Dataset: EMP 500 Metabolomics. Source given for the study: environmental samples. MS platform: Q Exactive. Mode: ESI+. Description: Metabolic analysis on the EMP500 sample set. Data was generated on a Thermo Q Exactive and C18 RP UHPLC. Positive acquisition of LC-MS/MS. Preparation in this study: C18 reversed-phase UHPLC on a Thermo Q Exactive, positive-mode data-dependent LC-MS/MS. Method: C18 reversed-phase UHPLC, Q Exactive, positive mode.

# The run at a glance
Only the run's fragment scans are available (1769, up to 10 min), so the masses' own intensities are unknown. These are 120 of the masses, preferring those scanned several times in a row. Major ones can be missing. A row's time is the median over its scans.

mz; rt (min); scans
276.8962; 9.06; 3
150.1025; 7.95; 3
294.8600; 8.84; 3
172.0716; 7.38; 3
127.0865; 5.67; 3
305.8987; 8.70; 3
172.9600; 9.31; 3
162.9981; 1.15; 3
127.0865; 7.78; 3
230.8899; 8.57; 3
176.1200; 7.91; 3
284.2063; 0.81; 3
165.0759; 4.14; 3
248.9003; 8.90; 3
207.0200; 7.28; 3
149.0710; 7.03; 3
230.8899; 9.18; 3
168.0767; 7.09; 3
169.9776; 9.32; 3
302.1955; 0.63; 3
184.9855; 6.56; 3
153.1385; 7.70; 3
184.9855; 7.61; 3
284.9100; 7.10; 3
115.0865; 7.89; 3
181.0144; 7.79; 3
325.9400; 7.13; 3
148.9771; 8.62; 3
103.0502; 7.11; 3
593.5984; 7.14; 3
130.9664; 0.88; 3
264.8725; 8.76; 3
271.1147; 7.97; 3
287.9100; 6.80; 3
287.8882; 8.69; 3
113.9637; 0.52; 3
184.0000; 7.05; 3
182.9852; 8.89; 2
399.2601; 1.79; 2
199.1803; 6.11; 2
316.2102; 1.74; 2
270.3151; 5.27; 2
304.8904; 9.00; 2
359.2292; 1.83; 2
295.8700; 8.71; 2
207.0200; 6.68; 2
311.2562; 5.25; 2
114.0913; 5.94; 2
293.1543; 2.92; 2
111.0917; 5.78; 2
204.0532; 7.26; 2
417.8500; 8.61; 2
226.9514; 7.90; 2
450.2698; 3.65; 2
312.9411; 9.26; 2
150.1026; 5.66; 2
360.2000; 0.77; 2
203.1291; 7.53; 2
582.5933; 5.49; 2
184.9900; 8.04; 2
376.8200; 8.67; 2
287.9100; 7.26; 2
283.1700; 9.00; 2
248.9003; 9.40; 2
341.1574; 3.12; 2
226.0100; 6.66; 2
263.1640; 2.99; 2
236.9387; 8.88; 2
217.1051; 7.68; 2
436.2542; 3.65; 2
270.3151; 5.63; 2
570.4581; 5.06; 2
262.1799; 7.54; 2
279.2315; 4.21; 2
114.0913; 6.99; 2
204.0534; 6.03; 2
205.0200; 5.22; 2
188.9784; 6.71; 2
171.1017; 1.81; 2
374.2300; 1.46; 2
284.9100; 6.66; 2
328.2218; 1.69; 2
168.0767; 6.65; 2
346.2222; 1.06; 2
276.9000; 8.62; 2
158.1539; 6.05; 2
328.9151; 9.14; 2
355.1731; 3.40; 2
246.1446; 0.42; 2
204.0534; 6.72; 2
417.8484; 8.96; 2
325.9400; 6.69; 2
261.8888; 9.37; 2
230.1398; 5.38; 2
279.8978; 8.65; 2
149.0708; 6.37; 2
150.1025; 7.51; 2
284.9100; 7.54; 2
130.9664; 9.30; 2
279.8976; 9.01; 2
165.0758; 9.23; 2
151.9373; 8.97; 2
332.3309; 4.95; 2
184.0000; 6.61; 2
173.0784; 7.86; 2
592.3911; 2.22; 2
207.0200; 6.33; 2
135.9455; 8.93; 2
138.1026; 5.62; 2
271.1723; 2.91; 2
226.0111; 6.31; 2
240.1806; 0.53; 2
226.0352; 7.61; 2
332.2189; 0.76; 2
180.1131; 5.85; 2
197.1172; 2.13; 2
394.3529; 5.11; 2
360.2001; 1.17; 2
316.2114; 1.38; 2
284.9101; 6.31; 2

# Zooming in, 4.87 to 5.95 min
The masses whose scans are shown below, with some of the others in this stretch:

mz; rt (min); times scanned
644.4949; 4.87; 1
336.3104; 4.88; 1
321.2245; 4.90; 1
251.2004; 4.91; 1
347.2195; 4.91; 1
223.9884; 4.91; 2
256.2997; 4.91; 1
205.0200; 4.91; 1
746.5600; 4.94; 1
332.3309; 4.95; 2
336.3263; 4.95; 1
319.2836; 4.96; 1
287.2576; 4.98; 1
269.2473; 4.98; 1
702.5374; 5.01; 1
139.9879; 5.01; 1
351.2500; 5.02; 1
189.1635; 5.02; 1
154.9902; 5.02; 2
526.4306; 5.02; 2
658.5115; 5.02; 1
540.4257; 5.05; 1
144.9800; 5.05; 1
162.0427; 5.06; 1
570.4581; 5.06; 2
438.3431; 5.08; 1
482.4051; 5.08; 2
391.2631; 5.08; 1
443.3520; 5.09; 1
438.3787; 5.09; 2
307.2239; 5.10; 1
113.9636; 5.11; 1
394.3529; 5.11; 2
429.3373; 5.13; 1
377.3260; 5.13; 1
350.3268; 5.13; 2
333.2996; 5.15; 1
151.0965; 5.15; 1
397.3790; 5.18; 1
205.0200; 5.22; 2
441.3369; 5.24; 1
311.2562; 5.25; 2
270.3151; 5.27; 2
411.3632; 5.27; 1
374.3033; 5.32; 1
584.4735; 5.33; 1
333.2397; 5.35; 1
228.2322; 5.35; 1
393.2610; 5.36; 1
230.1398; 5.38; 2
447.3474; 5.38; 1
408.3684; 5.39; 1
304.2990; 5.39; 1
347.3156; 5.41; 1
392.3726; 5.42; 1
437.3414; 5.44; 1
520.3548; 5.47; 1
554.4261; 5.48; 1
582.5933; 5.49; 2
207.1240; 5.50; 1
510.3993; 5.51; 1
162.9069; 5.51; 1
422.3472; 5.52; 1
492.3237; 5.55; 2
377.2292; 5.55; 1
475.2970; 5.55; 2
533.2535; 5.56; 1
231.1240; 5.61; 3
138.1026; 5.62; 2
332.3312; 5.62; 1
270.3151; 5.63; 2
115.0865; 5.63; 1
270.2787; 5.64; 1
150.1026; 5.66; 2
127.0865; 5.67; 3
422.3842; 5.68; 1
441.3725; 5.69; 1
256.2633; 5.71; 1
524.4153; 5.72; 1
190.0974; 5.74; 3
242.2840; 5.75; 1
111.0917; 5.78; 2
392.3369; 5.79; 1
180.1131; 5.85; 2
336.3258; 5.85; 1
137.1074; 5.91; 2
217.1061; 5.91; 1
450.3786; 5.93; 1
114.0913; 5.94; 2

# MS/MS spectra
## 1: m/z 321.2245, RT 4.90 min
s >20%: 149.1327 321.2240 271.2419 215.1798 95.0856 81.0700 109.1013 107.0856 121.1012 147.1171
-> Tentative formulas, best first: C20H33OS+, score 0.89. Under C20H33OS+: assigned product ions: 271.2419 C20H31+, 215.1798 C16H23+, 149.1327 C11H17+, 147.1171 C11H15+, 121.1012 C9H13+, 109.1013 C8H13+, 107.0856 C8H11+, 95.0856 C7H11+, 81.0700 C6H9+. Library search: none.

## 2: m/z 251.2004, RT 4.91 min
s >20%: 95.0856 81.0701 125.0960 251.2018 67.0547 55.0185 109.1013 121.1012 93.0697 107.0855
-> Composition C16H27O2+; not identified further. Estimated probability 1.00.
Peaks:
55.0185: C3H3O+
67.0547: C5H7+
81.0701: C6H9+
93.0697: C7H9+
95.0856: C7H11+
107.0855: C8H11+
109.1013: C8H13+
121.1012: C9H13+
125.0960: C8H13O+
251.2018: C16H27O2+ (precursor)

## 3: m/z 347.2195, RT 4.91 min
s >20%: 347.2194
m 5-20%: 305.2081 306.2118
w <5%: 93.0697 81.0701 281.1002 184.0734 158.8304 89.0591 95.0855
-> C19H32NaO4+; most likely C19H32O4 as [M+Na]+. No structure assigned. This scan alone may not settle the call. Estimated probability 0.75.
Peaks:
81.0701: C6H9+
93.0697: C7H9+
95.0855: C7H11+
305.2081: C17H30NaO3+ (loss of C2H2O)
347.2194: C19H32NaO4+ (precursor)

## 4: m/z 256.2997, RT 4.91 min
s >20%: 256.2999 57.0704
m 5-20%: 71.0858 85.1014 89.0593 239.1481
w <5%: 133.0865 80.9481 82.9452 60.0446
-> Composition C17H38N+; not identified further. Estimated probability 1.00. Likely class: Organonitrogen compounds.
Peaks:
57.0704: C4H9+
71.0858: C5H11+
85.1014: C6H13+
256.2999: C17H38N+ (precursor)

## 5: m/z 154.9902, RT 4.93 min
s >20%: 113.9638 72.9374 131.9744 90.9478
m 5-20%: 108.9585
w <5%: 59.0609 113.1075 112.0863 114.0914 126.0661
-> Reads as inorganic or metal-containing ion. Estimated probability 0.80.

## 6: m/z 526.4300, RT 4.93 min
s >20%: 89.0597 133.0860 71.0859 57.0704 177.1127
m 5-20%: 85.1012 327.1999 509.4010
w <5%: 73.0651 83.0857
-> [M+NH4]+ of C27H56O8; a weak lead is CCCCCCCCCCCCCOCCOCCOCCOCCOCCOCCOCCO or something close to it. Estimated probability 0.70. Likely class: Organooxygen compounds.
Peaks:
57.0704: C4H9+
71.0859: C5H11+
73.0651: C4H9O+
83.0857: C6H11+
85.1012: C6H13+

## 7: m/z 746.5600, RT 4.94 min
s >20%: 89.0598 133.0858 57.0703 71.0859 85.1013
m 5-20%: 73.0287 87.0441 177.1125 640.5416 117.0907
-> C37H80NO13+; most likely C37H76O13 as [M+NH4]+. No structure assigned. Estimated probability 0.96. Likely class: Organooxygen compounds.
Peaks:
57.0703: C4H9+
71.0859: C5H11+
73.0287: C3H5O2+
85.1013: C6H13+
87.0441: C4H7O2+
89.0598: C4H9O2+
117.0907: C6H13O2+
133.0858: C6H13O3+
177.1125: C8H17O4+

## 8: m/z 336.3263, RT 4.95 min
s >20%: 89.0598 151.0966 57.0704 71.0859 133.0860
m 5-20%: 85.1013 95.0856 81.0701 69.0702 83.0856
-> Composition C22H42NO+; not identified further. This scan alone may not settle the call. Much of the strong signal is not assigned to this ion.

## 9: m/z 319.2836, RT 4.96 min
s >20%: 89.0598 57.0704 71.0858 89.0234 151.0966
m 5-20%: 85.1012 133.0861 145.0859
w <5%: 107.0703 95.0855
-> Neutral formula C18H38O4 ([M+H]+); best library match Triethylene Glycol Monododecyl Ether, SMILES CCCCCCCCCCCCOCCOCCOCCO. Chain isomers are possible.
Peaks:
57.0704: C4H9+
71.0858: C5H11+
85.1012: C6H13+
107.0703: C4H11O3+
151.0966: C6H15O4+

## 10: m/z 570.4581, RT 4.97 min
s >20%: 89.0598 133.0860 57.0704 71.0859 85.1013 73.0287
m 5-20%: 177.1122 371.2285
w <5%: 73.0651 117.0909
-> [M+NH4]+ of C29H60O9; a weak lead is CCCCCCCCCCCCCOCCOCCOCCOCCOCCOCCOCCOCCO or something close to it. Estimated probability 0.52. Likely class: Organooxygen compounds.
Chance of each structure for C29H60O9 [M+NH4]+:
CCCCCCCCCCCCCOCCOCCOCCOCCOCCOCCOCCOCCO, p=0.41
CC(C)CCCCCCCCCCOCCOCCOCCOCCOCCOCCOCCOCCO, p=0.10
something else, p=0.49
Peaks:
57.0704: C4H9+
71.0859: C5H11+
73.0287: C3H5O2+
73.0651: C4H9O+
85.1013: C6H13+
89.0598: C4H9O2+
117.0909: C6H13O2+
133.0860: C6H13O3+
177.1122: C8H17O4+
371.2285: C16H35O9+

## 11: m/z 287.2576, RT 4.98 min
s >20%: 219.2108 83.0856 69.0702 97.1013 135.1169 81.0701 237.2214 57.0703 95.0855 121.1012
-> C17H35O3+; most likely C17H34O3 as [M+H]+. No structure assigned. Estimated probability 0.99. Likely class: Fatty Acyls.
Chance of each structure for C17H34O3 [M+H]+:
methyl 10-hydroxyhexadecanoate, CCCCCCC(O)CCCCCCCCC(=O)OC, p=0.05
methyl 9-hydroxyhexadecanoate, CCCCCCCC(O)CCCCCCCC(=O)OC, p=0.05
Methyl 16-hydroxyhexadecanoate, COC(=O)CCCCCCCCCCCCCCCO, p=0.04
methyl 8-hydroxyhexadecanoate, CCCCCCCCC(O)CCCCCCC(=O)OC, p=0.03
methyl 7-hydroxyhexadecanoate, CCCCCCCCCC(O)CCCCCC(=O)OC, p=0.03
something else, p=0.80
Peaks:
57.0703: C4H9+
69.0702: C5H9+
81.0701: C6H9+
83.0856: C6H11+
95.0855: C7H11+
97.1013: C7H13+
121.1012: C9H13+
135.1169: C10H15+
219.2108: C16H27+
237.2214: C16H29O+

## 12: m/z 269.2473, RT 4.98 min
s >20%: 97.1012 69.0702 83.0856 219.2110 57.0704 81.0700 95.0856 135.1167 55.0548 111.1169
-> Elutes with scan 11, and together they fit one molecule, C17H34O3, as [M+H]+ there and [M+H-H2O]+ here. The ion is then C17H33O2+.
Chance of each structure for C17H34O3 [M+H-H2O]+:
methyl 7-hydroxyhexadecanoate, CCCCCCCCCC(O)CCCCCC(=O)OC, p=0.07
methyl 10-hydroxyhexadecanoate, CCCCCCC(O)CCCCCCCCC(=O)OC, p=0.07
methyl 8-hydroxyhexadecanoate, CCCCCCCCC(O)CCCCCCC(=O)OC, p=0.06
methyl 6-hydroxyhexadecanoate, CCCCCCCCCCC(O)CCCCC(=O)OC, p=0.05
methyl 9-hydroxyhexadecanoate, CCCCCCCC(O)CCCCCCCC(=O)OC, p=0.03
something else, p=0.72
Peaks:
55.0548: C4H7+
57.0704: C4H9+
69.0702: C5H9+
81.0700: C6H9+
83.0856: C6H11+
95.0856: C7H11+
97.1012: C7H13+
111.1169: C8H15+
135.1167: C10H15+
219.2110: C16H27+

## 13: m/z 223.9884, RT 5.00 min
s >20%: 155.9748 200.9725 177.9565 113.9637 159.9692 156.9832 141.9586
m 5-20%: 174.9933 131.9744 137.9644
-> Reads as inorganic or metal-containing ion. Estimated probability 0.80.

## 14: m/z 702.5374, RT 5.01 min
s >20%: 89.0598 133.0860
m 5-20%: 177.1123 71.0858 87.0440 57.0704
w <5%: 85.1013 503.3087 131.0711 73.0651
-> C35H76NO12+; most likely C35H72O12 as [M+NH4]+. No structure assigned. Estimated probability 0.94. Likely class: Organooxygen compounds.
Peaks:
57.0704: C4H9+
71.0858: C5H11+
85.1013: C6H13+
87.0440: C4H7O2+
89.0598: C4H9O2+
133.0860: C6H13O3+
177.1123: C8H17O4+

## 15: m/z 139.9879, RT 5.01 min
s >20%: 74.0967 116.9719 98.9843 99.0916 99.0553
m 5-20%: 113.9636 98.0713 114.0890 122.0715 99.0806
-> Reads as inorganic or metal-containing ion. This scan alone may not settle the call. Estimated probability 0.78.

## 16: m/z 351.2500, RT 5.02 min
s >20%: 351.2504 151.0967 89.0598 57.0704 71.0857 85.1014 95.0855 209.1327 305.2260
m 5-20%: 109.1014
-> C19H36NaO4+; most likely C19H36O4 as [M+Na]+. No structure assigned. This scan alone may not settle the call. Estimated probability 0.70.
Peaks:
57.0704: C4H9+
71.0857: C5H11+
85.1014: C6H13+
95.0855: C7H11+
109.1014: C8H13+
151.0967: C6H15O4+
351.2504: C19H36NaO4+ (precursor)

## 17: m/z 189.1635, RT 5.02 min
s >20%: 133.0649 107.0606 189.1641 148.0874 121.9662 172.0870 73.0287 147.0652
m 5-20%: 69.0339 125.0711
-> Composition C14H21+; not identified further. This scan alone may not settle the call. Much of the strong signal is not assigned to this ion.

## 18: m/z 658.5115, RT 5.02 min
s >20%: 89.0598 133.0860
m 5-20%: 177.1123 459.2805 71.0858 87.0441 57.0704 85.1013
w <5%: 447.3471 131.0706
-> C33H72NO11+; most likely C33H68O11 as [M+NH4]+. No structure assigned. Estimated probability 0.77. Likely class: Organooxygen compounds.
Chance of each structure for C33H68O11 [M+NH4]+:
C13-Alcohol-10-ethoxylate, CCCCCCCCCCCCCOCCOCCOCCOCCOCCOCCOCCOCCOCCOCCO, p=0.23
CCCCCCCCCCCC(C)OCCOCCOCCOCCOCCOCCOCCOCCOCCOCCO, p=0.20
CC(C)CCCCCCCCCCOCCOCCOCCOCCOCCOCCOCCOCCOCCOCCO, p=0.05
something else, p=0.52
Peaks:
57.0704: C4H9+
71.0858: C5H11+
85.1013: C6H13+
87.0441: C4H7O2+
89.0598: C4H9O2+
133.0860: C6H13O3+
177.1123: C8H17O4+
459.2805: C20H43O11+

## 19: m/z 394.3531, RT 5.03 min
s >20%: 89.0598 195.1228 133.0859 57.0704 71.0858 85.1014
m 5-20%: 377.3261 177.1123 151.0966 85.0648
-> C21H48NO5+; most likely C21H44O5 as [M+NH4]+. No structure assigned. Estimated probability 0.98. Likely class: Organooxygen compounds.
Peaks:
57.0704: C4H9+
71.0858: C5H11+
85.0648: C5H9O+
85.1014: C6H13+
151.0966: C6H15O4+
195.1228: C8H19O5+
377.3261: C21H45O5+ (loss of NH3)

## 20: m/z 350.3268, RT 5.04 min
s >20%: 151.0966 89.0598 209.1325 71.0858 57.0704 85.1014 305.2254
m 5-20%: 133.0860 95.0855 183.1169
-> [M+NH4]+ of C19H40O4; a weak lead is 2-[2-(2-tridecoxyethoxy)ethoxy]ethanol, CCCCCCCCCCCCCOCCOCCOCCO or something close to it. Estimated probability 0.55. Likely class: Organooxygen compounds.
Peaks:
57.0704: C4H9+
71.0858: C5H11+
85.1014: C6H13+
95.0855: C7H11+
151.0966: C6H15O4+

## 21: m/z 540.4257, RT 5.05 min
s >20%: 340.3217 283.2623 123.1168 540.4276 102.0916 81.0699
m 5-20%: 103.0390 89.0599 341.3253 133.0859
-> C31H58NO6+; most likely C31H57NO6 as [M+H]+. No structure assigned. Estimated probability 0.93. Likely class: Fatty Acyls.
Chance of each structure for C31H57NO6 [M+H]+:
CCCCCCCCCCCCCCCC(=O)OCCN1C(C)(C)CC(OC(=O)CCC(=O)O)CC1(C)C (in silico), p=0.23
something else, p=0.77
Peaks:
81.0699: C6H9+
102.0916: C5H12NO+
103.0390: C4H7O3+
123.1168: C9H15+
283.2623: C18H35O2+
340.3217: C21H42NO2+
540.4276: C31H58NO6+ (precursor)

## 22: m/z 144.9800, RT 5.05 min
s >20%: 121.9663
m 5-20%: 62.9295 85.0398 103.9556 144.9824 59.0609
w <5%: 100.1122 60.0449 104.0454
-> Reads as inorganic or metal-containing ion. This scan alone may not settle the call. Estimated probability 0.78.

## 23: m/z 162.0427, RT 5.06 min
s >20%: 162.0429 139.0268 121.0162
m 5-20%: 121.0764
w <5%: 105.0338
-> Likely calcium adduct ion: CaC2H10N4O2+. Estimated probability 0.67.

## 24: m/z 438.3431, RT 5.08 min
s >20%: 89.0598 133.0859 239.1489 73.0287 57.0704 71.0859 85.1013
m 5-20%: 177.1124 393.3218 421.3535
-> C22H48NO7+; most likely C22H44O7 as [M+NH4]+. No structure assigned. Estimated probability 0.85. Likely class: Carboxylic acids and derivatives.
Peaks:
57.0704: C4H9+
71.0859: C5H11+
73.0287: C3H5O2+
85.1013: C6H13+
89.0598: C4H9O2+
133.0859: C6H13O3+
177.1124: C8H17O4+
239.1489: C10H23O6+
393.3218: C21H45O6+ (loss of CH3NO)

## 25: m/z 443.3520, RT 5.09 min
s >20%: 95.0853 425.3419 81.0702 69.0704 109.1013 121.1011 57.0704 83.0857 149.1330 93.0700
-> Composition C29H47O3+; not identified further. Estimated probability 1.00.
Peaks:
57.0704: C4H9+
69.0704: C5H9+
81.0702: C6H9+
83.0857: C6H11+
93.0700: C7H9+
95.0853: C7H11+
109.1013: C8H13+
121.1011: C9H13+
149.1330: C11H17+
425.3419: C29H45O2+ (loss of H2O)

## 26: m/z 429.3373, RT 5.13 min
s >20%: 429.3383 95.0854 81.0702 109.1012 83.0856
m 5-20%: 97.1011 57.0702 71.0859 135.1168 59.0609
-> Composition C28H45O3+; not identified further. Estimated probability 1.00.
Chance of each structure for C28H44O3 [M+H]+:
Ergosterol peroxide, CC(C)C(C)C=CC(C)C1CCC2C1(C)CCC1C23C=CC2(CC(O)CCC12C)OO3, p=0.31
something else, p=0.69
Peaks:
57.0702: C4H9+
71.0859: C5H11+
81.0702: C6H9+
83.0856: C6H11+
95.0854: C7H11+
97.1011: C7H13+
109.1012: C8H13+
135.1168: C10H15+
429.3383: C28H45O3+ (precursor)

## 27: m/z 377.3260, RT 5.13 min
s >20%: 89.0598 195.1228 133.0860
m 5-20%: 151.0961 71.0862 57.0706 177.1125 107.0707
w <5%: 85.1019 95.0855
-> Elutes with scan 19, and the two masses fit one molecule, C21H44O5, as [M+NH4]+ there and [M+H]+ here. So this ion is probably C21H45O5+.
Chance of each structure for C21H44O5 [M+H]+:
2-[2-[2-(2-tridecoxyethoxy)ethoxy]ethoxy]ethanol, CCCCCCCCCCCCCOCCOCCOCCOCCO, p=0.46
2-[2-[2-[2-(11-methyldodecoxy)ethoxy]ethoxy]ethoxy]ethanol, CC(C)CCCCCCCCCCOCCOCCOCCOCCO, p=0.03
something else, p=0.51
Peaks:
57.0706: C4H9+
71.0862: C5H11+
107.0707: C4H11O3+
151.0961: C6H15O4+
195.1228: C8H19O5+

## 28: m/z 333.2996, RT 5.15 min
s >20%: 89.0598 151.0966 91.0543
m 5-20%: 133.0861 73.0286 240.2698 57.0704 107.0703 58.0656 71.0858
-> Appears at about the same time as scan 20, and together they fit one molecule, C19H40O4, as [M+NH4]+ there and [M+H]+ here. [M+H]+ of C19H40O4; a weak lead is 2-[2-(2-tridecoxyethoxy)ethoxy]ethanol, CCCCCCCCCCCCCOCCOCCOCCO or something close to it. Estimated probability 0.60. Likely class: Organooxygen compounds.
Peaks:
57.0704: C4H9+
71.0858: C5H11+
73.0286: C3H5O2+
91.0543: C7H7+
107.0703: C4H11O3+
151.0966: C6H15O4+

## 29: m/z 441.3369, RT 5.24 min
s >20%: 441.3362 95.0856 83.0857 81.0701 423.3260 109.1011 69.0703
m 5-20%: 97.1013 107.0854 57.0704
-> Composition C29H45O3+; not identified further. Estimated probability 1.00. Likely class: Steroids and steroid derivatives.
Peaks:
57.0704: C4H9+
69.0703: C5H9+
81.0701: C6H9+
83.0857: C6H11+
95.0856: C7H11+
97.1013: C7H13+
107.0854: C8H11+
109.1011: C8H13+
423.3260: C29H43O2+ (loss of H2O)
441.3362: C29H45O3+ (precursor)

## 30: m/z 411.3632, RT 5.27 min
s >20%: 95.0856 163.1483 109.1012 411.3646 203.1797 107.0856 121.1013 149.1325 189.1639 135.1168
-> C29H47O+; most likely C29H46O as [M+H]+. No structure assigned. Estimated probability 0.82. Likely class: Steroids and steroid derivatives.
Peaks:
95.0856: C7H11+
107.0856: C8H11+
109.1012: C8H13+
121.1013: C9H13+
135.1168: C10H15+
149.1325: C11H17+
163.1483: C12H19+
189.1639: C14H21+
203.1797: C15H23+
411.3646: C29H47O+ (precursor)

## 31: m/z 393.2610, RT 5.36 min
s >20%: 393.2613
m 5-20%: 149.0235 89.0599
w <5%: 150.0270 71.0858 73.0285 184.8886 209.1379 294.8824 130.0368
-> Ion formula probably C21H38NaO5+. Another ion of the same compound would help confirm this.

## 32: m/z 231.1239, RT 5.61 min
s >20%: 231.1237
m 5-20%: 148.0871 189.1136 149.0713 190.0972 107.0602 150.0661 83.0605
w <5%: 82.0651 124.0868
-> Composition C12H15N4O+; not identified further. Estimated probability 1.00.
Peaks:
82.0651: C5H8N+
83.0605: C4H7N2+
107.0602: C6H7N2+
124.0868: C6H10N3+
148.0871: C8H10N3+ (loss of C4H5NO)
149.0713: C8H9N2O+ (loss of C4H6N2)
150.0661: C7H8N3O+ (loss of C5H7N)
189.1136: C10H13N4+ (loss of C2H2O)
190.0972: C10H12N3O+ (loss of C2H3N)
231.1237: C12H15N4O+ (precursor)

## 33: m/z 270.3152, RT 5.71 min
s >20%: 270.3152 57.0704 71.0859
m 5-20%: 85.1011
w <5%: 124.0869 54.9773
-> Composition C18H40N+; not identified further. Estimated probability 1.00. Likely class: Organonitrogen compounds.
Peaks:
57.0704: C4H9+
71.0859: C5H11+
85.1011: C6H13+
270.3152: C18H40N+ (precursor)

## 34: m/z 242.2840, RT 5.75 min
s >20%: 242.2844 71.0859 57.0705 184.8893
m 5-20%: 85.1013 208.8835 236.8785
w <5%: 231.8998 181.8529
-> Composition C16H36N+; not identified further. Estimated probability 1.00. Likely class: Organonitrogen compounds.
Peaks:
57.0705: C4H9+
71.0859: C5H11+
85.1013: C6H13+
242.2844: C16H36N+ (precursor)

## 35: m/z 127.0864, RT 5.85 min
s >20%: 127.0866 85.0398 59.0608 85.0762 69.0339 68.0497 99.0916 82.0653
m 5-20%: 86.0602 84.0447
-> Composition C6H11N2O+; not identified further. Estimated probability 1.00.
Peaks:
59.0608: C2H7N2+ (loss of C4H4O)
68.0497: C4H6N+ (loss of C2H5NO)
69.0339: C4H5O+ (loss of C2H6N2)
82.0653: C5H8N+ (loss of CH3NO)
84.0447: C4H6NO+ (loss of C2H5N)
85.0398: C3H5N2O+ (loss of C3H6)
85.0762: C4H9N2+ (loss of C2H2O)
86.0602: C4H8NO+ (loss of C2H3N)
99.0916: C5H11N2+ (loss of CO)
127.0866: C6H11N2O+ (precursor)

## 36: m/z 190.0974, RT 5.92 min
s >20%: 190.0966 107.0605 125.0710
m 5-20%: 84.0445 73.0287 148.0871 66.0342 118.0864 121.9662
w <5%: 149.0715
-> Composition C10H12N3O+; not identified further. Estimated probability 0.99.
Peaks:
66.0342: C4H4N+
84.0445: C4H6NO+
107.0605: C6H7N2+ (loss of C4H5NO)
125.0710: C6H9N2O+ (loss of C4H3N)
148.0871: C8H10N3+ (loss of C2H2O)
149.0715: C8H9N2O+ (loss of C2H3N)
190.0966: C10H12N3O+ (precursor)

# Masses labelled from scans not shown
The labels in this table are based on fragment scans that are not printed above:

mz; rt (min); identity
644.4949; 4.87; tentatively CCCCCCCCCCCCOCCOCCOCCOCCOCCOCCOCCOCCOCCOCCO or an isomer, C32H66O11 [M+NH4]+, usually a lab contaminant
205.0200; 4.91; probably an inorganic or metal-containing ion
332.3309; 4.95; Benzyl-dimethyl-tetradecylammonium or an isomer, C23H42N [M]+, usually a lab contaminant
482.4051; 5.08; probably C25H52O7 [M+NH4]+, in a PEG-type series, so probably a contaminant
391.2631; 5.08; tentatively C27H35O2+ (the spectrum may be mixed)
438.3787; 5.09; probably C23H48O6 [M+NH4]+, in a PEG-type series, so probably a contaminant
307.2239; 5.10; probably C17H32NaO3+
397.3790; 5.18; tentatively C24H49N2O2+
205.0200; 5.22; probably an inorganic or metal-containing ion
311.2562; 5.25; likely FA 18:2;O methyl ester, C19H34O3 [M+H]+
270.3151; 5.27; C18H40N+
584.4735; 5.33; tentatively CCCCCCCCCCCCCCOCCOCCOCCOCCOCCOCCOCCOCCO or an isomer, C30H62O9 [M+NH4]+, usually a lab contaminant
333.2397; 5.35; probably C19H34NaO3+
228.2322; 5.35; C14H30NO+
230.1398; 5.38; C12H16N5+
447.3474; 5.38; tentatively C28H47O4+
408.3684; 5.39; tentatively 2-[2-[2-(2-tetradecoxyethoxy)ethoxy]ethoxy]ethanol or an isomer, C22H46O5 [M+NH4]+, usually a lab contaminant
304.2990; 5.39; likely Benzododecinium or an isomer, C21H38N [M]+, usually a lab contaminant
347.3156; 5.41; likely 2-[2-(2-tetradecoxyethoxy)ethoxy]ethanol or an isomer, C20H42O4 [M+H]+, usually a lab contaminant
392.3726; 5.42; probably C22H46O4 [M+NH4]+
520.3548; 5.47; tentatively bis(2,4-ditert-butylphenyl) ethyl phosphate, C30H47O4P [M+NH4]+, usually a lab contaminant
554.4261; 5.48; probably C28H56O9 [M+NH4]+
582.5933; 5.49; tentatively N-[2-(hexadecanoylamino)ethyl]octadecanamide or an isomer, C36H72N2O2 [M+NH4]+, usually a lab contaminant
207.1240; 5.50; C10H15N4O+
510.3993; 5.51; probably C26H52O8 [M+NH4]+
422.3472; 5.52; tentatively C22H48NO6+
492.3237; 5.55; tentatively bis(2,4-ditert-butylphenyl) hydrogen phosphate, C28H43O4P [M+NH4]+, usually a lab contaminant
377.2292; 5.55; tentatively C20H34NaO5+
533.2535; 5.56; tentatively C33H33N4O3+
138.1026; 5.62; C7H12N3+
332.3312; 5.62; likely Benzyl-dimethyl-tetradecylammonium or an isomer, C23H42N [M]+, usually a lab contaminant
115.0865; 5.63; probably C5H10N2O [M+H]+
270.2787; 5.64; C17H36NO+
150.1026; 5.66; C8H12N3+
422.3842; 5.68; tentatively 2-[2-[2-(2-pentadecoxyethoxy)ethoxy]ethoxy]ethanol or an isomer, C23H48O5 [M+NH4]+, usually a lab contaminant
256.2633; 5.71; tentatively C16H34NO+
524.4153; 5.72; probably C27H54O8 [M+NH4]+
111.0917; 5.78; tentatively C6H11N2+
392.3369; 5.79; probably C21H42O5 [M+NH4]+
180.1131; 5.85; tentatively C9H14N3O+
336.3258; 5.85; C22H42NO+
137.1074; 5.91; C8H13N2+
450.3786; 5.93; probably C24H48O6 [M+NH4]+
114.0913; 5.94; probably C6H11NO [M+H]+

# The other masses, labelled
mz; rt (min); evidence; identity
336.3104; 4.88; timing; probably [M+NH4]+ of the molecule that gives 319.2836 (putatively Triethylene Glycol Monododecyl Ether or an isomer), usually a lab contaminant
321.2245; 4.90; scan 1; no label
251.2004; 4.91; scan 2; C16H27O2+
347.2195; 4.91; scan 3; probably C19H32O4 [M+Na]+
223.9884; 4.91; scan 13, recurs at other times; probably an inorganic or metal-containing ion (perhaps background, or a peak's tail)
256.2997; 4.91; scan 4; C17H38N+
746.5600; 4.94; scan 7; probably C37H76O13 [M+NH4]+
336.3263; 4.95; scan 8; probably C22H42NO+ (the spectrum may be mixed)
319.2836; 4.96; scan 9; putatively Triethylene Glycol Monododecyl Ether or an isomer, C18H38O4 [M+H]+, usually a lab contaminant
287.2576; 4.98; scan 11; probably C17H34O3 [M+H]+
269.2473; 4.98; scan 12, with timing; probably [M+H-H2O]+ of the molecule that gives 287.2576 (C17H34O3)
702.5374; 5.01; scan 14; probably C35H72O12 [M+NH4]+
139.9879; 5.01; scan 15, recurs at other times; probably an inorganic or metal-containing ion (perhaps background, or a peak's tail)
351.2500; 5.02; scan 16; probably C19H36O4 [M+Na]+
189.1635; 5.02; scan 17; probably C14H21+ (the spectrum may be mixed)
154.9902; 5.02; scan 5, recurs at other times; probably an inorganic or metal-containing ion (perhaps background, or a peak's tail)
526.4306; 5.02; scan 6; tentatively CCCCCCCCCCCCCOCCOCCOCCOCCOCCOCCOCCO or an isomer, C27H56O8 [M+NH4]+, usually a lab contaminant
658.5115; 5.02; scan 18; probably C33H68O11 [M+NH4]+
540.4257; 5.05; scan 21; probably C31H57NO6 [M+H]+
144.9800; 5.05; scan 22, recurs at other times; probably an inorganic or metal-containing ion (perhaps background, or a peak's tail)
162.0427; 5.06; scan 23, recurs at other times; probably a calcium adduct ion (perhaps background, or a peak's tail)
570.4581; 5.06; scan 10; tentatively CCCCCCCCCCCCCOCCOCCOCCOCCOCCOCCOCCOCCO or an isomer, C29H60O9 [M+NH4]+, usually a lab contaminant
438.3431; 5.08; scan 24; probably C22H44O7 [M+NH4]+
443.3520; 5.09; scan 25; C29H47O3+
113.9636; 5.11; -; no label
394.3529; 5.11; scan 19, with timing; probably [M+NH4]+ of the molecule that gives 377.3260 (C21H44O5)
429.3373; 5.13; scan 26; C28H45O3+
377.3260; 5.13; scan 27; probably C21H44O5 [M+H]+
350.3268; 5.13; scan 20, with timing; probably [M+NH4]+ of the molecule that gives 333.2996 (tentatively 2-[2-(2-tridecoxyethoxy)ethoxy]ethanol or an isomer), usually a lab contaminant
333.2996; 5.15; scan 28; tentatively 2-[2-(2-tridecoxyethoxy)ethoxy]ethanol or an isomer, C19H40O4 [M+H]+, usually a lab contaminant
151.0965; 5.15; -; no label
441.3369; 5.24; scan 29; C29H45O3+
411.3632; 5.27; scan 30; probably C29H46O [M+H]+
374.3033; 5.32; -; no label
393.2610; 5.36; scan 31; tentatively C21H38NaO5+
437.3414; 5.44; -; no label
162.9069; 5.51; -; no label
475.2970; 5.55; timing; probably [M+H]+ of the molecule that gives 492.3237 (C28H43O4P), usually a lab contaminant
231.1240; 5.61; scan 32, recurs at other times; C12H15N4O+ (perhaps background, or a peak's tail)
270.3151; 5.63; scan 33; C18H40N+
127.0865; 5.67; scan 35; C6H11N2O+
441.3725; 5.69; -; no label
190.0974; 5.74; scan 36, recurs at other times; C10H12N3O+ (perhaps background, or a peak's tail)
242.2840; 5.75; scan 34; C16H36N+
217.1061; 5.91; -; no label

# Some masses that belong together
- At 4.96 min, 2 masses probably come from one molecule, putatively Triethylene Glycol Monododecyl Ether or an isomer (C18H38O4), usually a lab contaminant: 319.2836 [M+H]+ and 336.3104 [M+NH4]+.
- At 4.98 min, 2 masses probably come from one molecule, C17H34O3: 287.2576 [M+H]+ and 269.2473 [M+H-H2O]+.
- At 5.13 min, 2 masses probably come from one molecule, C21H44O5: 377.3260 [M+H]+ and 394.3529 [M+NH4]+.
- At 5.15 min, 2 masses probably come from one molecule, tentatively 2-[2-(2-tridecoxyethoxy)ethoxy]ethanol or an isomer (C19H40O4), usually a lab contaminant: 333.2996 [M+H]+ and 350.3268 [M+NH4]+.
- At 5.55 min, 2 masses probably come from one molecule, tentatively bis(2,4-ditert-butylphenyl) hydrogen phosphate (C28H43O4P), usually a lab contaminant: 492.3237 [M+NH4]+ and 475.2970 [M+H]+.